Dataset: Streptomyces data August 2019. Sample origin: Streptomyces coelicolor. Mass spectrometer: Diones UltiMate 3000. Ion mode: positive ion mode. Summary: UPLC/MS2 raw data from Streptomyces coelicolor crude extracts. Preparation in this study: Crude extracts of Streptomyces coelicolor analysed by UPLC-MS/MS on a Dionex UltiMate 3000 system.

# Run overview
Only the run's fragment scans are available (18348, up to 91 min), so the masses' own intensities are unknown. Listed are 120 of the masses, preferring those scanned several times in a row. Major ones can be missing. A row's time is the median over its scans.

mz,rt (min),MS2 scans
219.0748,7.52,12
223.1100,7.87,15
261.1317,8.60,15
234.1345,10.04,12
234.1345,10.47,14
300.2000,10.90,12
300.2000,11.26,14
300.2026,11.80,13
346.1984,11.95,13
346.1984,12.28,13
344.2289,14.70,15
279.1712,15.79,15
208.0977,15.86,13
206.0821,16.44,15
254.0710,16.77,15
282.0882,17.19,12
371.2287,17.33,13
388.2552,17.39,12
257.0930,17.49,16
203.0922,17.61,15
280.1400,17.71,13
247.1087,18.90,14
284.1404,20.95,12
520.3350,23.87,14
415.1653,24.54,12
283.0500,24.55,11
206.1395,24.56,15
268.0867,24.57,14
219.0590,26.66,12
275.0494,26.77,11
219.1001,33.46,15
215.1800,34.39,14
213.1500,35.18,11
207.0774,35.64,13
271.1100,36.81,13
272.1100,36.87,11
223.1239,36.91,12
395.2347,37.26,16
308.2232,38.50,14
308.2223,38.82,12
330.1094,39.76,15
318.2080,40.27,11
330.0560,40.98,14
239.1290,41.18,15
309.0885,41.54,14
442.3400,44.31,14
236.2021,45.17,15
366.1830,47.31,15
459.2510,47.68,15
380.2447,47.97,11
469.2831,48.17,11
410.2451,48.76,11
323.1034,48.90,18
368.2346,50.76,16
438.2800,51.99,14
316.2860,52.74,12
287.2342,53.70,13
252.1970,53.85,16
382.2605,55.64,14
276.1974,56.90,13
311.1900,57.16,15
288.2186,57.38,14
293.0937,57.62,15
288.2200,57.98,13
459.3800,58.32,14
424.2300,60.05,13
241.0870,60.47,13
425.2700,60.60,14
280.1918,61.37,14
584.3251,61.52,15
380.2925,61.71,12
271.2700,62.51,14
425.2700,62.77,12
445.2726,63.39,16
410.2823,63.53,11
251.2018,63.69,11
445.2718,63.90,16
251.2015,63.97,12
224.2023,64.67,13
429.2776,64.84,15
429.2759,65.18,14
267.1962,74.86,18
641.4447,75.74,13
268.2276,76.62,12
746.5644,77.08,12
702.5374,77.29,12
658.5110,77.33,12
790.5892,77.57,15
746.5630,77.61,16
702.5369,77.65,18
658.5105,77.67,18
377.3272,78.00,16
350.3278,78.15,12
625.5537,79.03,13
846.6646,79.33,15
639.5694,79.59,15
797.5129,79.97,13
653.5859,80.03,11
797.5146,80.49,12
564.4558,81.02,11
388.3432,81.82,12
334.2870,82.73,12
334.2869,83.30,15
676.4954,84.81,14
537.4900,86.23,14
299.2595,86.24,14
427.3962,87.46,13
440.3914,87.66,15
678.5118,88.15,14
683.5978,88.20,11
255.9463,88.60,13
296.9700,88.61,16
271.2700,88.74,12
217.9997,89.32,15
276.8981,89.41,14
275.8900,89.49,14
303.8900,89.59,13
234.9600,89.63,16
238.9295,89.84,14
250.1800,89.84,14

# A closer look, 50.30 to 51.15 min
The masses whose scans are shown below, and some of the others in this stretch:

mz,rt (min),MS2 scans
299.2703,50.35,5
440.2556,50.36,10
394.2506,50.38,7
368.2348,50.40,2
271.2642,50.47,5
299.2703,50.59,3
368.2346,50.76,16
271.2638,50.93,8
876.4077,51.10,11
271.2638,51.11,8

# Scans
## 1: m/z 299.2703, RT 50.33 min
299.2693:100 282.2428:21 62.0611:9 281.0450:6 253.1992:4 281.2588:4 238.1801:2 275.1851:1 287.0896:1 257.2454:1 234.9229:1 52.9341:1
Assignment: Best ion formula, uncertain: C17H35N2O2+.

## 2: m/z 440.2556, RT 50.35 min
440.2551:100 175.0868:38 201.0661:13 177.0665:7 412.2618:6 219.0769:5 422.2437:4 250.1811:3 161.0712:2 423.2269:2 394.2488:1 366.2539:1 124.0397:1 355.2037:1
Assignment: Best ion formula, uncertain: C25H34N3O4+. A better scan would help confirm this.
Assigned peaks:
- 161.0712 C9H9N2O+
- 175.0868 C10H11N2O+
- 177.0665 C9H9N2O2+
- 201.0661 C11H9N2O2+
- 219.0769 C11H11N2O3+
- 250.1811 C15H24NO2+
- 412.2618 C24H34N3O3+
- 440.2551 C25H34N3O4+ (precursor)

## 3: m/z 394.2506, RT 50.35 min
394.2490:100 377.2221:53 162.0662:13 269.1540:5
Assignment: Best ion formula, uncertain: C24H32N3O2+. A better scan would help confirm this.

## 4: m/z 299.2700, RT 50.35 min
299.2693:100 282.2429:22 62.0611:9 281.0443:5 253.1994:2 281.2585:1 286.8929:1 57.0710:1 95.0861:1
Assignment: Best ion formula, uncertain: C17H35N2O2+.

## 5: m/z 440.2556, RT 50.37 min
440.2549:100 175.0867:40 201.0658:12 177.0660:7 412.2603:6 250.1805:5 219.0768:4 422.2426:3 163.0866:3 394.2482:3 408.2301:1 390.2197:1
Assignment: Best ion formula, uncertain: C25H34N3O4+. A better scan would help confirm this.
Assigned peaks:
- 163.0866 C9H11N2O+
- 175.0867 C10H11N2O+
- 177.0660 C9H9N2O2+
- 219.0768 C11H11N2O3+
- 412.2603 C24H34N3O3+
- 440.2549 C25H34N3O4+ (precursor)

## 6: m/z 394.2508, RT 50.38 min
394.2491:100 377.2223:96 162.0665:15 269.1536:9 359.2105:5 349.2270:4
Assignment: Composition C24H32N3O2+; not identified further. A better scan would help confirm this.

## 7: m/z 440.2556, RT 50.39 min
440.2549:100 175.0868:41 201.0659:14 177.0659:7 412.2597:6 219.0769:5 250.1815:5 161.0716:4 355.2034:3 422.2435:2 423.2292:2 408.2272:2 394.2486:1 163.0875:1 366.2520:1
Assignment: Best ion formula, uncertain: C25H34N3O4+. A better scan would help confirm this.
Assigned peaks:
- 161.0716 C9H9N2O+
- 175.0868 C10H11N2O+
- 177.0659 C9H9N2O2+
- 219.0769 C11H11N2O3+
- 250.1815 C15H24NO2+
- 355.2034 C21H27N2O3+
- 440.2549 C25H34N3O4+ (precursor)

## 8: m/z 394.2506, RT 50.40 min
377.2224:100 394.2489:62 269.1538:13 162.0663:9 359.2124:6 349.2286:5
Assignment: Composition C24H32N3O2+; not identified further. A better scan would help confirm this.

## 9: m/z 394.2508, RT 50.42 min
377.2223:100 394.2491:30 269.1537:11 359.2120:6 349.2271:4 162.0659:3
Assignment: Composition C24H32N3O2+; not identified further. A better scan would help confirm this.

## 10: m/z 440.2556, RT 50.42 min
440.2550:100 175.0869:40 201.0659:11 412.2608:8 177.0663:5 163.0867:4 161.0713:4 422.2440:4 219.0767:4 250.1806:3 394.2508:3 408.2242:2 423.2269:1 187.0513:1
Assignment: Best ion formula, uncertain: C25H34N3O4+. A better scan would help confirm this.
Assigned peaks:
- 161.0713 C9H9N2O+
- 163.0867 C9H11N2O+
- 175.0869 C10H11N2O+
- 177.0663 C9H9N2O2+
- 394.2508 C24H32N3O2+
- 412.2608 C24H34N3O3+
- 440.2550 C25H34N3O4+ (precursor)

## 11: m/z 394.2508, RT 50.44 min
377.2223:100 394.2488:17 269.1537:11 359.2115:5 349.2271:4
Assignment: Composition C24H32N3O2+; not identified further. A better scan would help confirm this.

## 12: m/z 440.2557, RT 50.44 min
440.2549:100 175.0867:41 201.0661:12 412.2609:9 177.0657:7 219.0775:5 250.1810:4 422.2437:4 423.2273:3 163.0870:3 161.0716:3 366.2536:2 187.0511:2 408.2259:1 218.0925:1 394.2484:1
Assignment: Best ion formula, uncertain: C25H34N3O4+. A better scan would help confirm this.
Assigned peaks:
- 161.0716 C9H9N2O+
- 163.0870 C9H11N2O+
- 175.0867 C10H11N2O+
- 201.0661 C11H9N2O2+
- 219.0775 C11H11N2O3+
- 250.1810 C15H24NO2+
- 412.2609 C24H34N3O3+
- 440.2549 C25H34N3O4+ (precursor)

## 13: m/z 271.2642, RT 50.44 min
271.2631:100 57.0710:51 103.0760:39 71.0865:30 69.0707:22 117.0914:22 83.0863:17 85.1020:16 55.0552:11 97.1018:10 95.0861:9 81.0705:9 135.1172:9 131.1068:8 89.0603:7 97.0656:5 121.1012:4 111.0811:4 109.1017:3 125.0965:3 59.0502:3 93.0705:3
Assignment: Small ions: 117.0914 C6H13O2+, 103.0760 C5H11O2+, 97.1018 C7H13+, 89.0603 C4H9O2+, 85.1020 C6H13+, 83.0863 C6H11+, 71.0865 C5H11+, 69.0707 C5H9+, 55.0552 C4H7+. No confident formula. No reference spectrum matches.

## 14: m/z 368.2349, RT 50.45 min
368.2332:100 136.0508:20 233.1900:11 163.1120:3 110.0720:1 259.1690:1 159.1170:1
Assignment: Candidate ion formulas, none certain: C22H30N3O2+ 0.88. Top candidate: [M+H]+ of C22H29N3O2. Assuming C22H30N3O2+: assigned ions: 163.1120 C11H15O+, 136.0508 C6H6N3O+, 110.0720 C5H8N3+. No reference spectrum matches.

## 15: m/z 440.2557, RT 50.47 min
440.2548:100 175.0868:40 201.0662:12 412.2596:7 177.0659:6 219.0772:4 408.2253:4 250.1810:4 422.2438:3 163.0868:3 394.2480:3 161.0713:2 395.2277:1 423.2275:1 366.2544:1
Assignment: Best ion formula, uncertain: C25H34N3O4+. A better scan would help confirm this.
Assigned peaks:
- 161.0713 C9H9N2O+
- 163.0868 C9H11N2O+
- 175.0868 C10H11N2O+
- 177.0659 C9H9N2O2+
- 201.0662 C11H9N2O2+
- 219.0772 C11H11N2O3+
- 250.1810 C15H24NO2+
- 440.2548 C25H34N3O4+ (precursor)

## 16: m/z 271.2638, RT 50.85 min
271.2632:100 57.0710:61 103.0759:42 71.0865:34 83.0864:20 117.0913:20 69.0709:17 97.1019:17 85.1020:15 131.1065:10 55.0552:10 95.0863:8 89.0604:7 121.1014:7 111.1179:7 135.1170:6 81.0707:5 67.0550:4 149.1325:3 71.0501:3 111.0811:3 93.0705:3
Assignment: Likely formula C17H34O2 ([M+H]+, ion C17H35O2+). Likely class: Fatty Acyls.
Assigned peaks:
- 55.0552 C4H7+
- 57.0710 C4H9+
- 67.0550 C5H7+
- 69.0709 C5H9+
- 71.0501 C4H7O+
- 71.0865 C5H11+
- 81.0707 C6H9+
- 83.0864 C6H11+
- 85.1020 C6H13+
- 93.0705 C7H9+
- 95.0863 C7H11+
- 97.1019 C7H13+
- 103.0759 C5H11O2+
- 111.0811 C7H11O+
- 111.1179 C8H15+
- 117.0913 C6H13O2+
- 121.1014 C9H13+
- 131.1065 C7H15O2+
- 135.1170 C10H15+
- 149.1325 C11H17+
- 271.2632 C17H35O2+ (precursor)
Candidates for C17H34O2 [M+H]+, with the chance of each:
- Methyl hexadecanoate, CCCCCCCCCCCCCCCC(=O)OC, p=38%
- none of these, p=62%

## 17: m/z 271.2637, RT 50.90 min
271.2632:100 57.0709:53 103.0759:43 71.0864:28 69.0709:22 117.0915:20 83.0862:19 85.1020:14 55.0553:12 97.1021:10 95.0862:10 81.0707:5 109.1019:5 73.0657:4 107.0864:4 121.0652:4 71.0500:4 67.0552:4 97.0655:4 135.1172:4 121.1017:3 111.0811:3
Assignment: Likely formula C17H34O2 ([M+H]+, ion C17H35O2+). Likely class: Fatty Acyls.
Assigned peaks:
- 55.0553 C4H7+
- 57.0709 C4H9+
- 67.0552 C5H7+
- 69.0709 C5H9+
- 71.0500 C4H7O+
- 71.0864 C5H11+
- 73.0657 C4H9O+
- 81.0707 C6H9+
- 83.0862 C6H11+
- 85.1020 C6H13+
- 95.0862 C7H11+
- 97.0655 C6H9O+
- 97.1021 C7H13+
- 103.0759 C5H11O2+
- 107.0864 C8H11+
- 109.1019 C8H13+
- 111.0811 C7H11O+
- 117.0915 C6H13O2+
- 121.1017 C9H13+
- 135.1172 C10H15+
- 271.2632 C17H35O2+ (precursor)
Candidates for C17H34O2 [M+H]+, with the chance of each:
- Methyl hexadecanoate, CCCCCCCCCCCCCCCC(=O)OC, p=38%
- none of these, p=62%

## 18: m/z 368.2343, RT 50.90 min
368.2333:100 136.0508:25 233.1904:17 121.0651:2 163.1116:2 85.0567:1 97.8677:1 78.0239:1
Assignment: Level 4: C22H29N3O2 | [M+H]+.
Assigned peaks:
- 121.0651 C8H9O+
- 136.0508 C6H6N3O+
- 233.1904 C14H23N3+•
- 368.2333 C22H30N3O2+ (precursor)

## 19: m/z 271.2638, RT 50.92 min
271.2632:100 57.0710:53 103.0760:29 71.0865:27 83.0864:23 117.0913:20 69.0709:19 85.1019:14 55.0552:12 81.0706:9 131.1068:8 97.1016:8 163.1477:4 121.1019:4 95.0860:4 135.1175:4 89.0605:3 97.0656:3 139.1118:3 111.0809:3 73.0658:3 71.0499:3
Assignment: Likely formula C17H34O2 ([M+H]+, ion C17H35O2+). Likely class: Fatty Acyls.
Assigned peaks:
- 55.0552 C4H7+
- 57.0710 C4H9+
- 69.0709 C5H9+
- 71.0499 C4H7O+
- 71.0865 C5H11+
- 73.0658 C4H9O+
- 81.0706 C6H9+
- 83.0864 C6H11+
- 85.1019 C6H13+
- 95.0860 C7H11+
- 97.0656 C6H9O+
- 97.1016 C7H13+
- 103.0760 C5H11O2+
- 111.0809 C7H11O+
- 117.0913 C6H13O2+
- 121.1019 C9H13+
- 131.1068 C7H15O2+
- 135.1175 C10H15+
- 139.1118 C9H15O+
- 271.2632 C17H35O2+ (precursor)
Candidates for C17H34O2 [M+H]+, with the chance of each:
- Methyl hexadecanoate, CCCCCCCCCCCCCCCC(=O)OC, p=38%
- none of these, p=62%

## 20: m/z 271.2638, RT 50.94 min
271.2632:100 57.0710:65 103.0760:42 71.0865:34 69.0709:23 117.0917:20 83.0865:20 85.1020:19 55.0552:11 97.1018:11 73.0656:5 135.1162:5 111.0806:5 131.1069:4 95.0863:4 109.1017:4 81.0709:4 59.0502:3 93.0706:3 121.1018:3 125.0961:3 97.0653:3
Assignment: Likely formula C17H34O2 ([M+H]+, ion C17H35O2+).
Assigned peaks:
- 55.0552 C4H7+
- 57.0710 C4H9+
- 59.0502 C3H7O+
- 69.0709 C5H9+
- 71.0865 C5H11+
- 73.0656 C4H9O+
- 81.0709 C6H9+
- 83.0865 C6H11+
- 85.1020 C6H13+
- 93.0706 C7H9+
- 95.0863 C7H11+
- 97.0653 C6H9O+
- 97.1018 C7H13+
- 103.0760 C5H11O2+
- 109.1017 C8H13+
- 111.0806 C7H11O+
- 117.0917 C6H13O2+
- 121.1018 C9H13+
- 125.0961 C8H13O+
- 131.1069 C7H15O2+
- 271.2632 C17H35O2+ (precursor)
Candidates for C17H34O2 [M+H]+, with the chance of each:
- Methyl hexadecanoate, CCCCCCCCCCCCCCCC(=O)OC, p=38%
- none of these, p=62%

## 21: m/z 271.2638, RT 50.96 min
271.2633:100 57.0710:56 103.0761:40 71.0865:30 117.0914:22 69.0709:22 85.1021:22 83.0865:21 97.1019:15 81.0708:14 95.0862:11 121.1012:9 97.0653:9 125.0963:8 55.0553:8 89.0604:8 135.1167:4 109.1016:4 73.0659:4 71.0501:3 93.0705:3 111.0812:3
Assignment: Likely formula C17H34O2 ([M+H]+, ion C17H35O2+). Likely class: Fatty Acyls.
Assigned peaks:
- 55.0553 C4H7+
- 57.0710 C4H9+
- 69.0709 C5H9+
- 71.0501 C4H7O+
- 71.0865 C5H11+
- 73.0659 C4H9O+
- 81.0708 C6H9+
- 83.0865 C6H11+
- 85.1021 C6H13+
- 93.0705 C7H9+
- 95.0862 C7H11+
- 97.0653 C6H9O+
- 97.1019 C7H13+
- 103.0761 C5H11O2+
- 109.1016 C8H13+
- 111.0812 C7H11O+
- 117.0914 C6H13O2+
- 121.1012 C9H13+
- 125.0963 C8H13O+
- 135.1167 C10H15+
- 271.2633 C17H35O2+ (precursor)
Candidates for C17H34O2 [M+H]+, with the chance of each:
- Methyl hexadecanoate, CCCCCCCCCCCCCCCC(=O)OC, p=38%
- none of these, p=62%

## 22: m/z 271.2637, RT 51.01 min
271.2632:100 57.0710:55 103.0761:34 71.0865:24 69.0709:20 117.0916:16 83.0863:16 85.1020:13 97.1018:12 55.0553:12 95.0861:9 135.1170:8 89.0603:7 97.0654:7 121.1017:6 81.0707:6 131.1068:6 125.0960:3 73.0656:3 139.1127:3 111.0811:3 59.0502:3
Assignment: Likely formula C17H34O2 ([M+H]+, ion C17H35O2+). Likely class: Fatty Acyls.
Assigned peaks:
- 55.0553 C4H7+
- 57.0710 C4H9+
- 59.0502 C3H7O+
- 69.0709 C5H9+
- 71.0865 C5H11+
- 73.0656 C4H9O+
- 81.0707 C6H9+
- 83.0863 C6H11+
- 85.1020 C6H13+
- 95.0861 C7H11+
- 97.0654 C6H9O+
- 97.1018 C7H13+
- 103.0761 C5H11O2+
- 111.0811 C7H11O+
- 117.0916 C6H13O2+
- 121.1017 C9H13+
- 125.0960 C8H13O+
- 131.1068 C7H15O2+
- 135.1170 C10H15+
- 139.1127 C9H15O+
- 271.2632 C17H35O2+ (precursor)
Candidates for C17H34O2 [M+H]+, with the chance of each:
- Methyl hexadecanoate, CCCCCCCCCCCCCCCC(=O)OC, p=38%
- none of these, p=62%

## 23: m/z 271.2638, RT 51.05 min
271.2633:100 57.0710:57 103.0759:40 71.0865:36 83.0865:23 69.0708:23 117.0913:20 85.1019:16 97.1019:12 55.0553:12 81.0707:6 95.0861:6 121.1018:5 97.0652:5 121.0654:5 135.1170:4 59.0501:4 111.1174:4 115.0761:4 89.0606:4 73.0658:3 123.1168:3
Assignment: Likely formula C17H34O2 ([M+H]+, ion C17H35O2+). Likely class: Fatty Acyls.
Assigned peaks:
- 55.0553 C4H7+
- 57.0710 C4H9+
- 59.0501 C3H7O+
- 69.0708 C5H9+
- 71.0865 C5H11+
- 73.0658 C4H9O+
- 81.0707 C6H9+
- 83.0865 C6H11+
- 85.1019 C6H13+
- 95.0861 C7H11+
- 97.0652 C6H9O+
- 97.1019 C7H13+
- 103.0759 C5H11O2+
- 111.1174 C8H15+
- 115.0761 C6H11O2+
- 117.0913 C6H13O2+
- 121.1018 C9H13+
- 123.1168 C9H15+
- 135.1170 C10H15+
- 271.2633 C17H35O2+ (precursor)
Candidates for C17H34O2 [M+H]+, with the chance of each:
- Methyl hexadecanoate, CCCCCCCCCCCCCCCC(=O)OC, p=38%
- none of these, p=62%

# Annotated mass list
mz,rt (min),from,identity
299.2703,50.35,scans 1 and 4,tentatively C17H35N2O2+
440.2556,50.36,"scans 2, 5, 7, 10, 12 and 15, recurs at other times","tentatively C25H34N3O4+ (perhaps background, or a peak's tail)"
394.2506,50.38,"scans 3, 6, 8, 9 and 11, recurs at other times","tentatively C24H32N3O2+ (perhaps background, or a peak's tail)"
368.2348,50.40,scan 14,unlabelled
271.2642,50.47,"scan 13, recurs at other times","unlabelled (perhaps background, or a peak's tail)"
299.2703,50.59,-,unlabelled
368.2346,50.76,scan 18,probably C22H29N3O2 [M+H]+
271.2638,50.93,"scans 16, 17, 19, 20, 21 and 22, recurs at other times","probably C17H34O2 [M+H]+ (perhaps background, or a peak's tail)"
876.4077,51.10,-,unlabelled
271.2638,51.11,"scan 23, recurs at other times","probably C17H34O2 [M+H]+ (perhaps background, or a peak's tail)"